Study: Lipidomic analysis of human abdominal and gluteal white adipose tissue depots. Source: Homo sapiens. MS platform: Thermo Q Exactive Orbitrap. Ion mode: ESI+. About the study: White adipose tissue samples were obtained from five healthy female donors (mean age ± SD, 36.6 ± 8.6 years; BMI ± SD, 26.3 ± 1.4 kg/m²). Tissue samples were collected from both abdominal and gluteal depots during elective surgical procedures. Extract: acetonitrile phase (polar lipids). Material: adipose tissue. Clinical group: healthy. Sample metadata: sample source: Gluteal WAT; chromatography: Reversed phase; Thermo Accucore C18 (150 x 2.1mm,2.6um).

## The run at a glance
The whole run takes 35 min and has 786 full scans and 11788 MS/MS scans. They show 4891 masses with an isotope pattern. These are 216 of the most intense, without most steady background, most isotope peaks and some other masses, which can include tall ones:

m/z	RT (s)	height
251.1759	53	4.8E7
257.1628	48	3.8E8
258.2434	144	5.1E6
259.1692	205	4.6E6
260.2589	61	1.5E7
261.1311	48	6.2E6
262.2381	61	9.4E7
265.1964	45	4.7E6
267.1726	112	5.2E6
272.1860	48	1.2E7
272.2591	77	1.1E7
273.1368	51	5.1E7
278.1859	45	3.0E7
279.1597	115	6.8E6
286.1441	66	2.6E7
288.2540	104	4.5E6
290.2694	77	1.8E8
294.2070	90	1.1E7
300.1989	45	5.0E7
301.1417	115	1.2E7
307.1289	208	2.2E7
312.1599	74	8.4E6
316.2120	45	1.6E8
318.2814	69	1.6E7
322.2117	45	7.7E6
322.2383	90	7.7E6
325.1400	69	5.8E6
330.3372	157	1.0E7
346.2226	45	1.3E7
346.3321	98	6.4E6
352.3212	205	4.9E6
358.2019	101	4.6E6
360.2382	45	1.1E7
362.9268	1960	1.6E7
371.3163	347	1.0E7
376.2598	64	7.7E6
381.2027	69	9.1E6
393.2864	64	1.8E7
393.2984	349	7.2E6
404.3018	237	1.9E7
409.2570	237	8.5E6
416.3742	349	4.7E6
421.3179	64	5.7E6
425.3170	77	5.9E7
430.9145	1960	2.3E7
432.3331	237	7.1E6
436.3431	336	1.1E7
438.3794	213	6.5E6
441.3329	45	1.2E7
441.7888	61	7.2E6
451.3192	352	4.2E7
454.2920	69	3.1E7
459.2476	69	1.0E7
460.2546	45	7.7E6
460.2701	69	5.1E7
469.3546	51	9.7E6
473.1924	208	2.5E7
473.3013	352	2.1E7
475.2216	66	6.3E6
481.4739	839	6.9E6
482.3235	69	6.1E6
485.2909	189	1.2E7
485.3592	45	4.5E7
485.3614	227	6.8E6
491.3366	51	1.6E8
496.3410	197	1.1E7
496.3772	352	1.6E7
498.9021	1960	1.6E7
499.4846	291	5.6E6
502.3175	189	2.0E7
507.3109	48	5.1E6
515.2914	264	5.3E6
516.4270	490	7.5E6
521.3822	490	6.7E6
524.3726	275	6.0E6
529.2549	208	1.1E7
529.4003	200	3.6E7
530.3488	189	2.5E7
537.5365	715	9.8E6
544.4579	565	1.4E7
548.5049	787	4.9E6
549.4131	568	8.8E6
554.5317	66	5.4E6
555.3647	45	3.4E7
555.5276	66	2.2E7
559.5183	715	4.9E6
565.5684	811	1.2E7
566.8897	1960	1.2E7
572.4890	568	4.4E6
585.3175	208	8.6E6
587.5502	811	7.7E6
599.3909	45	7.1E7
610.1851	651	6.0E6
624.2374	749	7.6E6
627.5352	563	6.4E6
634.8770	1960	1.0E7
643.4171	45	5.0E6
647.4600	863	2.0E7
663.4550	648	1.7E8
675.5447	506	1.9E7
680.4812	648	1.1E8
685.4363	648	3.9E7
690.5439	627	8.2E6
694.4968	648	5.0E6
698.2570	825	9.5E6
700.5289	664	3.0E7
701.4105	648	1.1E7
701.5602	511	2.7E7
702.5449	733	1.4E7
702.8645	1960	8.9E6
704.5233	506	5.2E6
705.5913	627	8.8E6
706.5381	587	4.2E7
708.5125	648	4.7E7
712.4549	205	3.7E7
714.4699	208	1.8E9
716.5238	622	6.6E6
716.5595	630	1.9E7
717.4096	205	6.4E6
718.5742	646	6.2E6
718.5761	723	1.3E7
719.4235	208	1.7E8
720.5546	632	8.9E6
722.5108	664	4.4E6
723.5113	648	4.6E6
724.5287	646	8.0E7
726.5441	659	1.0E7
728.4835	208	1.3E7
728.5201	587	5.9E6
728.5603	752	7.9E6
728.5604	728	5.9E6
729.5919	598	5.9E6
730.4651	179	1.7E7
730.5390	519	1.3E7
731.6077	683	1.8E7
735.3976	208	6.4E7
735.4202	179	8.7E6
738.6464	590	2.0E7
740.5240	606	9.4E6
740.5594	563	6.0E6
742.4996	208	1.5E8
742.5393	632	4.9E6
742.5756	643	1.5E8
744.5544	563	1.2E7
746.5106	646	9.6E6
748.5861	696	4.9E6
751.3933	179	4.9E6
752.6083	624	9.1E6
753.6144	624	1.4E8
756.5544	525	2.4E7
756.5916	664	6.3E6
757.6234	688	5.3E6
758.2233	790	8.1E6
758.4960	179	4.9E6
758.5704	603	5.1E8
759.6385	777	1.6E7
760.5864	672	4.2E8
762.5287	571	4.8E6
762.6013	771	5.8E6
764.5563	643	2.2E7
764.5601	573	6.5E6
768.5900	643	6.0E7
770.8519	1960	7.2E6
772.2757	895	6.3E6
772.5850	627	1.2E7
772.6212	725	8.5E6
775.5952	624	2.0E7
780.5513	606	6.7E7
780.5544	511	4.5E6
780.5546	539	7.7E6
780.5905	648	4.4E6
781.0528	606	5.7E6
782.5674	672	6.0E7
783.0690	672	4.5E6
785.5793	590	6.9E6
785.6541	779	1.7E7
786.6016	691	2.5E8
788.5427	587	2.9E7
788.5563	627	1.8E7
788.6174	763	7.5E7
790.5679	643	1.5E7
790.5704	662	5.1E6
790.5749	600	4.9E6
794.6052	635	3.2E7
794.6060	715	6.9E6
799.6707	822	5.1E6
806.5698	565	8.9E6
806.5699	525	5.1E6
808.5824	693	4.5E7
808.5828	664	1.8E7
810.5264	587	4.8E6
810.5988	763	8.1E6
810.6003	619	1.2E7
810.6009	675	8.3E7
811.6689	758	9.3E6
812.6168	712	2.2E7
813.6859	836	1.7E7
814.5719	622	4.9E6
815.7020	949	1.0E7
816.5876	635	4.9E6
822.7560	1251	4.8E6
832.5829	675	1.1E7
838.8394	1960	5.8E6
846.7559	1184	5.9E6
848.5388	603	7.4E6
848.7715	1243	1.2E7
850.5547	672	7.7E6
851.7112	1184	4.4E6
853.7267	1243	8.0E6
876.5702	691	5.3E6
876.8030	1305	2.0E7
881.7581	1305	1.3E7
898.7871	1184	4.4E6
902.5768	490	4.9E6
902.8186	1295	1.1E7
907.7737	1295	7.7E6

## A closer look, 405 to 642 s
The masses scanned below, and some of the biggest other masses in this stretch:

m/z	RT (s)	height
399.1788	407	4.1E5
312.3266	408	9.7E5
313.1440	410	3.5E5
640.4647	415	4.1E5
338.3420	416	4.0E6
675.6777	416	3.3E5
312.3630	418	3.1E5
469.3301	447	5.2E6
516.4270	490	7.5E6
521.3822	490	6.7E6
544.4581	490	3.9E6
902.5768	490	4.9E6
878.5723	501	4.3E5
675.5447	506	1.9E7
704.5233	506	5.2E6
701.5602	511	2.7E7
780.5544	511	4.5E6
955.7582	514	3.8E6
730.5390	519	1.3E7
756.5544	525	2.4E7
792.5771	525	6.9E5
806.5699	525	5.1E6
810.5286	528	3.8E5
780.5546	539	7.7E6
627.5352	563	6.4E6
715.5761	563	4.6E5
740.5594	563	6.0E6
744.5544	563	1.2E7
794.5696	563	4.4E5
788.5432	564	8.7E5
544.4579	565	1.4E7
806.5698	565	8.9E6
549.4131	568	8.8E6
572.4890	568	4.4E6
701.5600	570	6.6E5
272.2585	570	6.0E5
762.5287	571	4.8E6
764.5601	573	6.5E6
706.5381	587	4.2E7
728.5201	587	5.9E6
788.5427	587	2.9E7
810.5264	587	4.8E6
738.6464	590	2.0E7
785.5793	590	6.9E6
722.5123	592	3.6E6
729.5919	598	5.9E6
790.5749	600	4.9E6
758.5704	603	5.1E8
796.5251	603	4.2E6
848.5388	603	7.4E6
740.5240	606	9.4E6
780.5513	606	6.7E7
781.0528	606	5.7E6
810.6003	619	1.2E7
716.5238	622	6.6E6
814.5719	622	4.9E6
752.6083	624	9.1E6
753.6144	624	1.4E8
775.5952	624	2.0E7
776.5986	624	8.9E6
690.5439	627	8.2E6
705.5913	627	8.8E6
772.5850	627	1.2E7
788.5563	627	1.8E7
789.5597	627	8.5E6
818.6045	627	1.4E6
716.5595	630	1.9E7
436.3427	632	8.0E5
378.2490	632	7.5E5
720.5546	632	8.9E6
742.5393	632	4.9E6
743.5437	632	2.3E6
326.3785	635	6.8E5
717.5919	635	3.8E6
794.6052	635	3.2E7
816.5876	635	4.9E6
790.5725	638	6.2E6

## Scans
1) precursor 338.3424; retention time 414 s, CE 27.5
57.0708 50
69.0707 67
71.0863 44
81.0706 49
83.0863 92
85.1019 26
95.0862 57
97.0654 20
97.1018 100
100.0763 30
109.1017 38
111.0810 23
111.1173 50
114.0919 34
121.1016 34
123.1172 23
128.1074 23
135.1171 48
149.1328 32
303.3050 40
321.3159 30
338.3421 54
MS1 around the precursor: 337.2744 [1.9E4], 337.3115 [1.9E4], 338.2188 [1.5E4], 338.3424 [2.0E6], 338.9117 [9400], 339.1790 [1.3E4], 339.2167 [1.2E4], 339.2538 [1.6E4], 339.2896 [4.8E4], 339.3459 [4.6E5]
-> Ion formula C22H44NO+; adduct and structure open. (p = 1.00). Class: Fatty Acyls. Possibly formed in the source.
Assigned peaks:
  338.3421 C22H44NO+ precursor
  321.3159 C22H41O+ loss of NH3
  303.3050 C22H39+ loss of H2O + NH3
  149.1328 C11H17+
  135.1171 C10H15+
  128.1074 C7H14NO+
  123.1172 C9H15+
  121.1016 C9H13+
  114.0919 C6H12NO+
  111.1173 C8H15+
  111.0810 C7H11O+
  109.1017 C8H13+
  100.0763 C5H10NO+
  97.1018 C7H13+
  97.0654 C6H9O+
  95.0862 C7H11+
  85.1019 C6H13+
  83.0863 C6H11+
  81.0706 C6H9+
  71.0863 C5H11+
  69.0707 C5H9+
  57.0708 C4H9+

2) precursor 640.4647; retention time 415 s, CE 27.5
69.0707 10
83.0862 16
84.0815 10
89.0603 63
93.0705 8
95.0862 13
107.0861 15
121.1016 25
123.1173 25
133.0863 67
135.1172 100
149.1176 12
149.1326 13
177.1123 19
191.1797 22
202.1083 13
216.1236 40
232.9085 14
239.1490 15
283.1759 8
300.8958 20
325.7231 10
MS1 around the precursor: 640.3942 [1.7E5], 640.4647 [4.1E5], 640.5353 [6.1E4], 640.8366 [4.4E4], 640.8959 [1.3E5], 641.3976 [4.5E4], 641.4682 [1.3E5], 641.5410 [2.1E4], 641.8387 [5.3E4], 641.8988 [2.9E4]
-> Tentative composition C32H66NO11+. The call may need more than this one scan. (p = 0.79) The spectrum may be mixed.
Assigned peaks:
  283.1759 C12H27O7+
  239.1490 C10H23O6+
  216.1236 C10H18NO4+
  202.1083 C9H16NO4+
  191.1797 C14H23+
  177.1123 C8H17O4+
  149.1326 C11H17+
  149.1176 C7H17O3+
  135.1172 C10H15+
  133.0863 C6H13O3+
  123.1173 C9H15+
  121.1016 C9H13+
  107.0861 C8H11+
  95.0862 C7H11+
  93.0705 C7H9+
  89.0603 C4H9O2+
  83.0862 C6H11+
  69.0707 C5H9+

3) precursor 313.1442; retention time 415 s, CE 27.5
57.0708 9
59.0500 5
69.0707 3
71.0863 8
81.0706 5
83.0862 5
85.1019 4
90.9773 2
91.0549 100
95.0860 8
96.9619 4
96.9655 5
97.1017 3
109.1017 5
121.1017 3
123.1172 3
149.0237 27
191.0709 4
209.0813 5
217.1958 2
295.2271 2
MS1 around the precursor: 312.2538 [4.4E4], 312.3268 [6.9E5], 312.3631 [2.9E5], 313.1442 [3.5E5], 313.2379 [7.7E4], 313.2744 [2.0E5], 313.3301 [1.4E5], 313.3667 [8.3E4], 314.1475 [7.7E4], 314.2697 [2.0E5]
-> Likely Benzyl butyl phthalate, CCCCOC(=O)c1ccccc1C(=O)OCc1ccccc1 or a close isomer (C19H20O4, [M+H]+). (p = 0.89) Class: Benzene and substituted derivatives. The spectrum may be mixed.
Assigned peaks:
  209.0813 C11H13O4+
  191.0709 C11H11O3+
  149.0237 C8H5O3+
  109.1017 C8H13+
  95.0860 C7H11+
  91.0549 C7H7+
  85.1019 C6H13+
  83.0862 C6H11+
  81.0706 C6H9+
  71.0863 C5H11+
  59.0500 C3H7O+
  57.0708 C4H9+

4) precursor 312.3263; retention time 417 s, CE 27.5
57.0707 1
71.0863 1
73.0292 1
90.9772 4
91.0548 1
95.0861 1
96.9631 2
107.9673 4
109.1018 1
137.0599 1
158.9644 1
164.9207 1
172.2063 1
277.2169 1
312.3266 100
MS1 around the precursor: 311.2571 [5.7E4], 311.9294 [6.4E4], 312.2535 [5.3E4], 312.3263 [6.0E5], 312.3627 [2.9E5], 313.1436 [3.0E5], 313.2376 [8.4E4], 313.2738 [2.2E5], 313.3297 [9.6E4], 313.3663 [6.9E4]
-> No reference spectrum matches. No confident formula. By mass alone: 172.2063 C11H26N+, 109.1018 C8H13+, 95.0861 C7H11+, 91.0548 C7H7+, 73.0292 C3H5O2+, 71.0863 C5H11+. Commonly read as 91.0548 (benzyl or tropylium), though other structures fit.

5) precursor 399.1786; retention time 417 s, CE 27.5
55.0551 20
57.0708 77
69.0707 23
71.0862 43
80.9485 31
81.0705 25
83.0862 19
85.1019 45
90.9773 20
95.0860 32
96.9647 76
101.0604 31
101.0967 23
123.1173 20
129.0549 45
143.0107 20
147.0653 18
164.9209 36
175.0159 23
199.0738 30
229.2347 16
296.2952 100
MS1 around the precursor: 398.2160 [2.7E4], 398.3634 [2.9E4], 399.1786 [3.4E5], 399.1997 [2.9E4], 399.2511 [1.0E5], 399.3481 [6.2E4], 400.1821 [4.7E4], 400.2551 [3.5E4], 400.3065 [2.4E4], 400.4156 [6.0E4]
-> Ion formula C18H32KO7+; adduct and structure open. (p = 0.97). Class: Carboxylic acids and derivatives. Another ion of the same compound would help confirm this.
Assigned peaks:
  199.0738 C8H16KO3+
  175.0159 C8H8KO2+
  147.0653 C6H11O4+
  143.0107 C4H8KO3+
  129.0549 C6H9O3+
  123.1173 C9H15+
  101.0967 C6H13O+
  101.0604 C5H9O2+
  95.0860 C7H11+
  85.1019 C6H13+
  83.0862 C6H11+
  81.0705 C6H9+
  71.0862 C5H11+
  69.0707 C5H9+
  57.0708 C4H9+
  55.0551 C4H7+

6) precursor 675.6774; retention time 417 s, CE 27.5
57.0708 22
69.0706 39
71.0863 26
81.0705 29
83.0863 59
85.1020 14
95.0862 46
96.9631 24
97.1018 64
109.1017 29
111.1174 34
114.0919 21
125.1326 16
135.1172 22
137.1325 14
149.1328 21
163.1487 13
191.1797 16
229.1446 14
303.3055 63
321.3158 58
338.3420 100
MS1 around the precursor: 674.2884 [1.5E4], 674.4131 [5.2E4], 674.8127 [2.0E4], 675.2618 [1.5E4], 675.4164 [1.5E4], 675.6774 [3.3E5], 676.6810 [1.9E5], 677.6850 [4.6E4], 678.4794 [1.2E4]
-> Ion formula C44H87N2O2+; adduct and structure open. (p = 0.99). Class: Fatty Acyls.
Assigned peaks:
  338.3420 C22H44NO+
  321.3158 C22H41O+
  303.3055 C22H39+
  191.1797 C14H23+
  163.1487 C12H19+
  149.1328 C11H17+
  137.1325 C10H17+
  135.1172 C10H15+
  125.1326 C9H17+
  114.0919 C6H12NO+
  111.1174 C8H15+
  109.1017 C8H13+
  97.1018 C7H13+
  95.0862 C7H11+
  85.1020 C6H13+
  83.0863 C6H11+
  81.0705 C6H9+
  71.0863 C5H11+
  69.0706 C5H9+
  57.0708 C4H9+

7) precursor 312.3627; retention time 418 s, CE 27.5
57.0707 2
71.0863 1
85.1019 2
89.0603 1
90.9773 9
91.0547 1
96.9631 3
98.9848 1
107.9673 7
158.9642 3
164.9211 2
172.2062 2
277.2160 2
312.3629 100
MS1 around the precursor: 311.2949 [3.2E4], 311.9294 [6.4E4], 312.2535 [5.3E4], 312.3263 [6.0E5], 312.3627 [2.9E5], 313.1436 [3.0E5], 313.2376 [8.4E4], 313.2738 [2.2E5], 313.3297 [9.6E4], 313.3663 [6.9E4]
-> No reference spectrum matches. No confident formula. By mass alone: 172.2062 C11H26N+, 91.0547 C7H7+, 89.0603 C4H9O2+, 85.1019 C6H13+, 71.0863 C5H11+. Commonly read as 91.0547 (benzyl or tropylium), though other structures fit. The spectrum may be mixed.

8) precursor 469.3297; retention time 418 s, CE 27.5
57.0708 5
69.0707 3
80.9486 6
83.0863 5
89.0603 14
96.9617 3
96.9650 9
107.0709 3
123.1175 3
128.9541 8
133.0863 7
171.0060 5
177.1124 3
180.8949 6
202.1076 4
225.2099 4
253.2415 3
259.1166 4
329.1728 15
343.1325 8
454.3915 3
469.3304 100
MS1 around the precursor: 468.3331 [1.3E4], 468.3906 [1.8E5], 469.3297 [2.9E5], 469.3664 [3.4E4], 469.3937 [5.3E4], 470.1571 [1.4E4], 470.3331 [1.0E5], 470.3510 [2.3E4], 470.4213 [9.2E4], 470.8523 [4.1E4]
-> Tentative composition C28H46NaO4+. This scan alone may not settle the call.

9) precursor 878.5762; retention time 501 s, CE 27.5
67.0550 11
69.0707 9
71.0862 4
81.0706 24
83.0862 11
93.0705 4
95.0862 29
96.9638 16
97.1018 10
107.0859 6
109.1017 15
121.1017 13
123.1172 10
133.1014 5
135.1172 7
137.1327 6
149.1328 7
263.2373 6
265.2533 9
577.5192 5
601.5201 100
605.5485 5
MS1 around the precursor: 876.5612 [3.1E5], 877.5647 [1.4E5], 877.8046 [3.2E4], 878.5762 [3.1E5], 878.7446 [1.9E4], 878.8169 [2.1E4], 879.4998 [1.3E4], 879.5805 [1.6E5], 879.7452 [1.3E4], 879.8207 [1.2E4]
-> phosphatidylinositol; PI 36:3; C45H81O13P; [M+NH4]+.
Assigned peaks:
  601.5201 C39H69O4+
  577.5192 C37H69O4+
  265.2533 C18H33O+
  263.2373 C18H31O+
  149.1328 C11H17+
  137.1327 C10H17+
  135.1172 C10H15+
  133.1014 C10H13+
  123.1172 C9H15+
  121.1017 C9H13+
  109.1017 C8H13+
  107.0859 C8H11+
  97.1018 C7H13+
  95.0862 C7H11+
  93.0705 C7H9+
  83.0862 C6H11+
  81.0706 C6H9+
  71.0862 C5H11+
  69.0707 C5H9+
  67.0550 C5H7+

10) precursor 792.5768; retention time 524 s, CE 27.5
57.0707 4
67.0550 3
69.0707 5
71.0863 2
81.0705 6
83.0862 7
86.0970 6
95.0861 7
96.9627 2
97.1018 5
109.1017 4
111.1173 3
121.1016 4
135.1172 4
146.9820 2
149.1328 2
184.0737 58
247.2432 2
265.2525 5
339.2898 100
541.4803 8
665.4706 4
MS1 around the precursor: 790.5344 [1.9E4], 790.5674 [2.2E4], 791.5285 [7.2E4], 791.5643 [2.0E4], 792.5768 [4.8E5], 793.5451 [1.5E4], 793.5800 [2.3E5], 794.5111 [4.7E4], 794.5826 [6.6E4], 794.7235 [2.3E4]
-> Ion formula C42H83NO10P+; adduct and structure open. (p = 0.97). Class: Glycerophospholipids.
Assigned peaks:
  339.2898 C21H39O3+
  184.0737 C5H15NO4P+
  109.1017 C8H13+
  97.1018 C7H13+
  95.0861 C7H11+
  83.0862 C6H11+
  81.0705 C6H9+
  69.0707 C5H9+

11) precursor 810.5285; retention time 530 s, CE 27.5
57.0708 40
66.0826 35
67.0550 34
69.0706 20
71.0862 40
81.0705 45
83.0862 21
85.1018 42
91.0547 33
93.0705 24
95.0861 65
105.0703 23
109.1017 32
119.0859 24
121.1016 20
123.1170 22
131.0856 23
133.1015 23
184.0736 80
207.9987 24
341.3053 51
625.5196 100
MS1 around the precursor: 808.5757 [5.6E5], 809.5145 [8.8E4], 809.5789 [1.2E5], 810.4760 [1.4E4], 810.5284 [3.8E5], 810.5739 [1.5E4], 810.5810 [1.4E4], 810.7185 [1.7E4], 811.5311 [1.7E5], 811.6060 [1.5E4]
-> Ion formula C44H77NO10P+; adduct and structure open. (p = 0.93). Class: Glycerophospholipids.
Assigned peaks:
  341.3053 C21H41O3+
  184.0736 C5H15NO4P+
  133.1015 C10H13+
  131.0856 C10H11+
  123.1170 C9H15+
  121.1016 C9H13+
  119.0859 C9H11+
  109.1017 C8H13+
  105.0703 C8H9+
  95.0861 C7H11+
  93.0705 C7H9+
  91.0547 C7H7+
  85.1018 C6H13+
  83.0862 C6H11+
  81.0705 C6H9+
  71.0862 C5H11+
  69.0706 C5H9+
  67.0550 C5H7+
  57.0708 C4H9+

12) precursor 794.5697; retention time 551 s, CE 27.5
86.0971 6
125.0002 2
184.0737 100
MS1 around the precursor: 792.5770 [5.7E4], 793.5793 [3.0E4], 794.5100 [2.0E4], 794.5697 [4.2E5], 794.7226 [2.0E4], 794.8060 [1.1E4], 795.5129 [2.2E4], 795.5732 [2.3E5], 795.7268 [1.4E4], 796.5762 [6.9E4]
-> Ion formula C45H81NO8P+; adduct and structure open. (p = 1.00). Class: Glycerophospholipids.
Assigned peaks:
  184.0737 C5H15NO4P+
  86.0971 C5H12N+

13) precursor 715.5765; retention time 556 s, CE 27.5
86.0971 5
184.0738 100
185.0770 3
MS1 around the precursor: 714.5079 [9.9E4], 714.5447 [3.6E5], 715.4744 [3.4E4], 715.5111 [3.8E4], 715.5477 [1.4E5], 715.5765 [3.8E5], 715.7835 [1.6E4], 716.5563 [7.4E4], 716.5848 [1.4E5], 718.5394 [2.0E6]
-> sphingomyelin; SM 35:2;O2; C40H79N2O6P; [M+H]+.
Assigned peaks:
  184.0738 C5H15NO4P+
  86.0971 C5H12N+

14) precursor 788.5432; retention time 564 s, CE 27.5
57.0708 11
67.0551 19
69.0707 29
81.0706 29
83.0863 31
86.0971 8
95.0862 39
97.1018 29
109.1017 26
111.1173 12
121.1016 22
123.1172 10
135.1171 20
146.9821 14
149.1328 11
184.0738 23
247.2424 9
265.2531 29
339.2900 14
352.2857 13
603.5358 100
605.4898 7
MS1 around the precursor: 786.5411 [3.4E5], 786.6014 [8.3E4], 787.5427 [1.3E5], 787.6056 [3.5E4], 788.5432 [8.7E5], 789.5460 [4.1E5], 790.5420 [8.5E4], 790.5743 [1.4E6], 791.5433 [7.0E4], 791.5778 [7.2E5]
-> Tentatively the lipid PS 36:2 (C42H78NO10P, [M+H]+). (p = 0.53).
Assigned peaks:
  603.5358 C39H71O4+
  352.2857 C21H38NO3+
  339.2900 C21H39O3+
  265.2531 C18H33O+
  247.2424 C18H31+
  184.0738 C5H15NO4P+
  149.1328 C11H17+
  135.1171 C10H15+
  123.1172 C9H15+
  121.1016 C9H13+
  111.1173 C8H15+
  109.1017 C8H13+
  97.1018 C7H13+
  95.0862 C7H11+
  86.0971 C5H12N+
  83.0863 C6H11+
  81.0706 C6H9+
  69.0707 C5H9+
  67.0551 C5H7+
  57.0708 C4H9+

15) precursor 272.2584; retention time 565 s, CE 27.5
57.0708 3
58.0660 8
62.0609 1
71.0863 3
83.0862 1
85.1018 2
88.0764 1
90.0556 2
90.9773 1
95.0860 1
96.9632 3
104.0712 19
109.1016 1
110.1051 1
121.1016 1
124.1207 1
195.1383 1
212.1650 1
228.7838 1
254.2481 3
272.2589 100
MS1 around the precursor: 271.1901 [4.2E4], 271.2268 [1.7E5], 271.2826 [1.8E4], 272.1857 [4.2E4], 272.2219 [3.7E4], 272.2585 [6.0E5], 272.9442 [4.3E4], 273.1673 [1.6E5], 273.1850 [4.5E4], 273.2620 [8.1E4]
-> Tentatively 2-(Dodecyldimethylammonio)acetate, CCCCCCCCCCCC[N+](C)(C)CC(=O)[O-] or a related isomer (C16H33NO2, [M+H]+). (p = 0.68). Class: Carboxylic acids and derivatives.
Assigned peaks:
  272.2589 C16H34NO2+ precursor
  254.2481 C16H32NO+ loss of H2O
  104.0712 C4H10NO2+
  90.0556 C3H8NO2+
  85.1018 C6H13+
  71.0863 C5H11+
  58.0660 C3H8N+
  57.0708 C4H9+

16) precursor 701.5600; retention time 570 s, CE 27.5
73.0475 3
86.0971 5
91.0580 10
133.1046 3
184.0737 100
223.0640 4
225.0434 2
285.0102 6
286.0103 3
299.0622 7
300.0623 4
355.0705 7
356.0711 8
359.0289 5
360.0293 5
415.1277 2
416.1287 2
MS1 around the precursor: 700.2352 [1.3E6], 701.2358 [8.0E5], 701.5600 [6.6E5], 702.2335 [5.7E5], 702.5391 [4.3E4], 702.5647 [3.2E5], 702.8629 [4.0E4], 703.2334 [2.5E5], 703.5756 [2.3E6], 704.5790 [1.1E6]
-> [M+H]+ of SM 34:2;O2, C39H77N2O6P. (p = 1.00).
Assigned peaks:
  184.0737 C5H15NO4P+
  86.0971 C5H12N+

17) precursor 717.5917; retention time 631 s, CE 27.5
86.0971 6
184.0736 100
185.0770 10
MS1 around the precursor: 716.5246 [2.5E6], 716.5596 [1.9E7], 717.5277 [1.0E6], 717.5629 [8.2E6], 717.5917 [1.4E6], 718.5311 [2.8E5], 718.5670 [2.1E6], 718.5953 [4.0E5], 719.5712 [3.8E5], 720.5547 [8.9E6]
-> Tentatively the lipid SM 35:1;O2 (C40H82N2O6P, [M]+). (p = 0.53) The spectrum may be mixed.
Assigned peaks:
  184.0736 C5H15NO4P+
  86.0971 C5H12N+

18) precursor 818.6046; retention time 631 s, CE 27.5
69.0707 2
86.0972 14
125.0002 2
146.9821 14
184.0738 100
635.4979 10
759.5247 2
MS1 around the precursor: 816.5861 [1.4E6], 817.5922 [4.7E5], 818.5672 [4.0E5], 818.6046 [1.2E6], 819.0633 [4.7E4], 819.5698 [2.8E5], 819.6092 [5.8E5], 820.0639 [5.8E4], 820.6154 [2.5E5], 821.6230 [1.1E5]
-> C48H85NO7P+; most likely C48H84NO7P as [M+H]+. No structure assigned. (p = 0.87). Class: Glycerophospholipids.
Assigned peaks:
  184.0738 C5H15NO4P+
  86.0972 C5H12N+

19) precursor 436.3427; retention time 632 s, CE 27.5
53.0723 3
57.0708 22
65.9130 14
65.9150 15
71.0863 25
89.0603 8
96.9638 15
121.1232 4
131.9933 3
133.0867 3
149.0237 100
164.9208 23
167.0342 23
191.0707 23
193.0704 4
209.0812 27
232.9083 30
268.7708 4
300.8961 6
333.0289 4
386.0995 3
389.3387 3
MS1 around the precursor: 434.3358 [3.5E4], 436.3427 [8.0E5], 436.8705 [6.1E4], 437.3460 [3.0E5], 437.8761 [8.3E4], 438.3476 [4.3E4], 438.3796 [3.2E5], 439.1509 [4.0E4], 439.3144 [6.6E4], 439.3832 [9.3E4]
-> Tentatively Diisononyl phthalate, CC(C)CCCCCCOC(=O)c1ccccc1C(=O)OCCCCCCC(C)C or a related isomer (C26H42O4, [M+NH4]+). (p = 0.66). Class: Benzene and substituted derivatives.
Assigned peaks:
  209.0812 C11H13O4+
  191.0707 C11H11O3+
  167.0342 C8H7O4+
  149.0237 C8H5O3+
  71.0863 C5H11+
  57.0708 C4H9+
Structure candidates for C26H42O4 [M+NH4]+, most likely first:
  Diisononyl phthalate, CC(C)CCCCCCOC(=O)c1ccccc1C(=O)OCCCCCCC(C)C (26%)
  3-O-pentadecyl 1-O-propyl benzene-1,3-dicarboxylate, CCCCCCCCCCCCCCCOC(=O)c1cccc(C(=O)OCCC)c1 (3%)
  Dinonyl phthalate, CCCCCCCCCOC(=O)c1ccccc1C(=O)OCCCCCCCCC (3%)
  Octyl decyl phthalate, CCCCCCCCCCOC(=O)c1ccccc1C(=O)OCCCCCCCC (3%)
  none of these (65%)

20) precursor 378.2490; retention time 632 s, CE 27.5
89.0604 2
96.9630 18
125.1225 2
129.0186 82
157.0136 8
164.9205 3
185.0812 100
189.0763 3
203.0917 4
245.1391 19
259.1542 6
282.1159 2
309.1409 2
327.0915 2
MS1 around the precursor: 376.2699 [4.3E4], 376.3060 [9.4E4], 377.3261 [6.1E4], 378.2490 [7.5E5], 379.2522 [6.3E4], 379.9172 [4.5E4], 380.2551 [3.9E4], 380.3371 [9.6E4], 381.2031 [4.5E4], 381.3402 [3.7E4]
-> Likely Tributyl citrate, CCCCOC(=O)CC(O)(CC(=O)OCCCC)C(=O)OCCCC (C18H32O7, [M+NH4]+). (p = 0.73). Class: Carboxylic acids and derivatives.
Assigned peaks:
  259.1542 C13H23O5+
  245.1391 C12H21O5+ (piece *C(O)(CC(=O)OCCCC)C(=O)OCCCC)
  203.0917 C9H15O5+
  185.0812 C9H13O4+
  157.0136 C6H5O5+
  129.0186 C5H5O4+
Structure candidates for C18H32O7 [M+NH4]+, most likely first:
  Tributyl citrate, CCCCOC(=O)CC(O)(CC(=O)OCCCC)C(=O)OCCCC (73%)
  tris(2-methylpropyl) 2-hydroxypropane-1,2,3-tricarboxylate, CC(C)COC(=O)CC(O)(CC(=O)OCC(C)C)C(=O)OCC(C)C (5%)
  dibutyl 2-(1-butylperoxyethenyl)-2-hydroxybutanedioate, C=C(OOCCCC)C(O)(CC(=O)OCCCC)C(=O)OCCCC (3%)
  none of these (19%)

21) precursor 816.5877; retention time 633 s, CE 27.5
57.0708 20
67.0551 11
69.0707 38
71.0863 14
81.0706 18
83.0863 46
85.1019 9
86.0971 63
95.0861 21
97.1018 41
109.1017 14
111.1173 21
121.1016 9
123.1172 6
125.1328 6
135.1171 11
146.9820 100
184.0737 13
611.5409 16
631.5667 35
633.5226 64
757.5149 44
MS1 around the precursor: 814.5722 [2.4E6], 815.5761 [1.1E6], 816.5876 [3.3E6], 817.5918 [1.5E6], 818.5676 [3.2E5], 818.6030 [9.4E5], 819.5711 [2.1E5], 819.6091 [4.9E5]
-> Likely the lipid PC O-38:5 (C46H84NO7P, [M+Na]+). Another ion of the same compound would help confirm this. (p = 0.88).
Assigned peaks:
  757.5149 C43H75NaO7P+ loss of C3H9N
  146.9820 C2H5NaO4P+
  135.1171 C10H15+
  125.1328 C9H17+
  123.1172 C9H15+
  121.1016 C9H13+
  111.1173 C8H15+
  109.1017 C8H13+
  97.1018 C7H13+
  95.0861 C7H11+
  86.0971 C5H12N+
  85.1019 C6H13+
  83.0863 C6H11+
  81.0706 C6H9+
  71.0863 C5H11+
  69.0707 C5H9+
  67.0551 C5H7+
  57.0708 C4H9+

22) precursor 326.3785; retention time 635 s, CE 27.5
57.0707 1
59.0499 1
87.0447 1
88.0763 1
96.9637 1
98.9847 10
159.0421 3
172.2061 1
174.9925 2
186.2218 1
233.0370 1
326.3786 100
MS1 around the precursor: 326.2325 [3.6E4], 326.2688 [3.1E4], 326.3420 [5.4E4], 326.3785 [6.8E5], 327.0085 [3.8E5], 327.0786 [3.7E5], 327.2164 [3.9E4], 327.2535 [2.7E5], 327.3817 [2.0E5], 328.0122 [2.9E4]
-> Tentative composition C22H48N+.

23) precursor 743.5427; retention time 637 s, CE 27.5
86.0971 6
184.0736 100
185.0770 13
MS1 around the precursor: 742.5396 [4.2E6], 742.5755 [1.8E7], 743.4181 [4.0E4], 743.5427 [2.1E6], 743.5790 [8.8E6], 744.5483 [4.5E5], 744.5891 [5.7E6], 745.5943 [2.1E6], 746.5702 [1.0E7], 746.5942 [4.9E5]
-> Tentative composition C41H77NO8P+. The spectrum may be mixed.

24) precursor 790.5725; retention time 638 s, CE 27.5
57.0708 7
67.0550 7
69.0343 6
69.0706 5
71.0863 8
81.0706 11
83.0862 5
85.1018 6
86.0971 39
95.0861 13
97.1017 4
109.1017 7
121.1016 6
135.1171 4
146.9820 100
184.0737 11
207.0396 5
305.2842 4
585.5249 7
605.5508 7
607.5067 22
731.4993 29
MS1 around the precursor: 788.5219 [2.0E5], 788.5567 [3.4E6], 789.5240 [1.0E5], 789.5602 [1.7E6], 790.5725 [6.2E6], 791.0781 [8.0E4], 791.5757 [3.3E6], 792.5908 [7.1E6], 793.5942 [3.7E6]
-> Tentative composition C44H82NNaO7P+. (p = 0.87). Class: Glycerophospholipids. Another ion of the same compound would help confirm this.
Assigned peaks:
  731.4993 C41H73NaO7P+ loss of C3H9N
  305.2842 C21H37O+
  207.0396 C5H13NaO5P+
  146.9820 C2H5NaO4P+
  121.1016 C9H13+
  109.1017 C8H13+
  97.1017 C7H13+
  95.0861 C7H11+
  86.0971 C5H12N+
  85.1018 C6H13+
  83.0862 C6H11+
  81.0706 C6H9+
  71.0863 C5H11+
  69.0706 C5H9+
  69.0343 C4H5O+
  67.0550 C5H7+
  57.0708 C4H9+

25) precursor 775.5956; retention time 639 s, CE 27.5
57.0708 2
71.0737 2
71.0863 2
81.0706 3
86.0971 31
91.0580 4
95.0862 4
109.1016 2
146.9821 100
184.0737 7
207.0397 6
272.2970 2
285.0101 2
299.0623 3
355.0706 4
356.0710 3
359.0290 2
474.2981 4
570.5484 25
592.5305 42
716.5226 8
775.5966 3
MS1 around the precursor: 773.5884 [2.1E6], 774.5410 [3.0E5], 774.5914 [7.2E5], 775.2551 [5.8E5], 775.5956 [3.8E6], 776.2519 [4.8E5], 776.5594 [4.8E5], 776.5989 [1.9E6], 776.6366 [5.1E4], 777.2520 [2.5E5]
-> Ion formula C42H84N2O8P+; adduct and structure open. Another ion of the same compound would help confirm this. Some main peaks are unassigned, so the spectrum may be mixed.

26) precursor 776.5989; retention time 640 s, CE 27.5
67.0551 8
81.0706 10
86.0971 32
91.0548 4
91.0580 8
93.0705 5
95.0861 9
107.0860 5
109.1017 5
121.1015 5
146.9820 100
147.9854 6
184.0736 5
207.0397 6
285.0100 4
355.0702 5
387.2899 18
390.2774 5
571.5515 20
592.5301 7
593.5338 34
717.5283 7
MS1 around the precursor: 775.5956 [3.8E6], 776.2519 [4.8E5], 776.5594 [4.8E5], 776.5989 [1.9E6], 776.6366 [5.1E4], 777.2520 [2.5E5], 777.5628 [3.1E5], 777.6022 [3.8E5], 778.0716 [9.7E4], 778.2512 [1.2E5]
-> Tentative composition C46H83NO6P+. Another ion of the same compound would help confirm this.

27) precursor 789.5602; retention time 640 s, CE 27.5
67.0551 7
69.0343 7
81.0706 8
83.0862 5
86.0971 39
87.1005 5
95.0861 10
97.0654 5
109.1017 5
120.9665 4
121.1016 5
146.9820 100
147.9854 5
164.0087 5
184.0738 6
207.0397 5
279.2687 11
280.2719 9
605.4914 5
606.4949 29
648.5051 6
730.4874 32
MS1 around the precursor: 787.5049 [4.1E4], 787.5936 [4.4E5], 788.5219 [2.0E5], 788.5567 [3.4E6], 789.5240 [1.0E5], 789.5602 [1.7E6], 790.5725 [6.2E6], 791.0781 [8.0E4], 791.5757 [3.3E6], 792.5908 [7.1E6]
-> Likely the lipid PC O-36:5 (C44H80NO7P, [M+Na]+). What was isolated is the M+1 isotope of that ion. (p = 0.75)

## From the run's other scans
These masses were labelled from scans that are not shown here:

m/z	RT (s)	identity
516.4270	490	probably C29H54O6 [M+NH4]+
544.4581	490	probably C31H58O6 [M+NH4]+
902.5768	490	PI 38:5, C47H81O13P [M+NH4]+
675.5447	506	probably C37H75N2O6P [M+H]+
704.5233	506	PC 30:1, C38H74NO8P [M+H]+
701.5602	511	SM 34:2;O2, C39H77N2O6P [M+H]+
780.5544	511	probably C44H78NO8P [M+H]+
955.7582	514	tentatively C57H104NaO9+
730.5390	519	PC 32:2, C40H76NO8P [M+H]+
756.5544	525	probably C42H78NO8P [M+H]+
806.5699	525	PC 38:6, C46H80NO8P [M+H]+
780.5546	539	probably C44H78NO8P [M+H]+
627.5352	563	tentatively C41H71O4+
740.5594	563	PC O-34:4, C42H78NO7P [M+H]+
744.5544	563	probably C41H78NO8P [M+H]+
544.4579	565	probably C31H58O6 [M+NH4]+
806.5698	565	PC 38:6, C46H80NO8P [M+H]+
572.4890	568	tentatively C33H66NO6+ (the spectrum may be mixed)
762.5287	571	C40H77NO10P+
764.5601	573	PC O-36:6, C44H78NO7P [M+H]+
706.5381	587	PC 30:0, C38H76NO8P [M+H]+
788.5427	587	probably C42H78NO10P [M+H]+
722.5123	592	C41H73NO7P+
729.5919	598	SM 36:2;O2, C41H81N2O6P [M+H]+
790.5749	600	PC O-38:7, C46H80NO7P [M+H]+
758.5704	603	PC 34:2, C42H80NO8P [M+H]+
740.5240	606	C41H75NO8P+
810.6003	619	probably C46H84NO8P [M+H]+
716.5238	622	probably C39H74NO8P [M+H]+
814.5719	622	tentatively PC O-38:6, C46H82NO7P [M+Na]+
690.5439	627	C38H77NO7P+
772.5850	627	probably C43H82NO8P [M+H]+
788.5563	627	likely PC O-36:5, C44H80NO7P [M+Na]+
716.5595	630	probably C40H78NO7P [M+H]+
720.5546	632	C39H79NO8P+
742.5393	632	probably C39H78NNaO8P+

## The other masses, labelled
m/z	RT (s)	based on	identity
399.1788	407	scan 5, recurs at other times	probably C18H32KO7+ (perhaps background, or a peak's tail)
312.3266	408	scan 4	unlabelled
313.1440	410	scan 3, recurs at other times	likely Benzyl butyl phthalate or an isomer, C19H20O4 [M+H]+ (the spectrum may be mixed), usually a lab contaminant (perhaps background, or a peak's tail)
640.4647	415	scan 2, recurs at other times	tentatively C32H66NO11+ (the spectrum may be mixed) (perhaps background, or a peak's tail)
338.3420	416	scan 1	C22H44NO+
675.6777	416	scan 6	C44H87N2O2+
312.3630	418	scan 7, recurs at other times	unlabelled (perhaps background, or a peak's tail)
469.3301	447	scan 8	tentatively C28H46NaO4+
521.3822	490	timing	probably [M+Na]+ of the molecule that gives 516.4270 (C29H54O6)
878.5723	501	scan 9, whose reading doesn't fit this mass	unlabelled
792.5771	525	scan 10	C42H83NO10P+
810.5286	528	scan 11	C44H77NO10P+
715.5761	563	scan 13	SM 35:2;O2, C40H79N2O6P [M+H]+
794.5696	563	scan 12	C45H81NO8P+
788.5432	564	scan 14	tentatively PS 36:2, C42H78NO10P [M+H]+
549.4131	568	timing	probably [M+Na]+ of the molecule that gives 544.4579 (C31H58O6)
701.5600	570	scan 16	SM 34:2;O2, C39H77N2O6P [M+H]+
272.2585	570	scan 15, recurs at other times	tentatively 2-(Dodecyldimethylammonio)acetate or an isomer, C16H33NO2 [M+H]+, usually a lab contaminant (perhaps background, or a peak's tail)
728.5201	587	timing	probably [M+Na]+ of the molecule that gives 706.5381 (PC 30:0)
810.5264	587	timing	probably [M+Na]+ of the molecule that gives 788.5427 (C42H78NO10P)
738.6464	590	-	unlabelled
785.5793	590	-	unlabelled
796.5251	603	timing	probably [M+K]+ of the molecule that gives 758.5704 (PC 34:2)
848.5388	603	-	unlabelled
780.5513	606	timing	probably [M+Na]+ of the molecule that gives 758.5704 (PC 34:2)
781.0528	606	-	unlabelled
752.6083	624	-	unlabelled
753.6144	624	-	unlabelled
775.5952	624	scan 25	probably C42H84N2O8P+ (the spectrum may be mixed)
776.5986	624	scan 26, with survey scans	probably an isotope peak of 775.5952, and not the ion that its scan alone suggests
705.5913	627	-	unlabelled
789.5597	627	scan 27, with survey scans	probably an isotope peak of 788.5563
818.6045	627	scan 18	probably C48H84NO7P [M+H]+
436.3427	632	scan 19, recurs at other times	tentatively Diisononyl phthalate or an isomer, C26H42O4 [M+NH4]+, usually a lab contaminant (perhaps background, or a peak's tail)
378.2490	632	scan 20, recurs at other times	likely Tributyl citrate, C18H32O7 [M+NH4]+, usually a lab contaminant (perhaps background, or a peak's tail)
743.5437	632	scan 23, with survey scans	probably an isotope peak of 742.5393
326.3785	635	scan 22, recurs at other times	tentatively C22H48N+ (perhaps background, or a peak's tail)
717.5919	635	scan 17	tentatively SM 35:1;O2, C40H82N2O6P [M]+ (the spectrum may be mixed)
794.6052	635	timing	probably [M+H]+ of the molecule that gives 816.5876 (likely PC O-38:5)
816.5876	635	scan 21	likely PC O-38:5, C46H84NO7P [M+Na]+
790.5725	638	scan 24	tentatively C44H82NNaO7P+

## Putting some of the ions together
- At 490 s, 2 masses probably come from one molecule, C29H54O6: 516.4270 [M+NH4]+ and 521.3822 [M+Na]+.
- At 565 s, 2 masses probably come from one molecule, C31H58O6: 544.4579 [M+NH4]+ and 549.4131 [M+Na]+.
- At 587 s, 2 masses probably come from one molecule, PC 30:0 (C38H76NO8P): 706.5381 [M+H]+ and 728.5201 [M+Na]+.
- At 587 s, 2 masses probably come from one molecule, C42H78NO10P: 788.5427 [M+H]+ and 810.5264 [M+Na]+.
- At 603 s, 3 masses probably come from one molecule, PC 34:2 (C42H80NO8P): 758.5704 [M+H]+, 780.5513 [M+Na]+ and 796.5251 [M+K]+.
- At 635 s, 2 masses probably come from one molecule, likely PC O-38:5 (C46H84NO7P): 816.5876 [M+Na]+ and 794.6052 [M+H]+.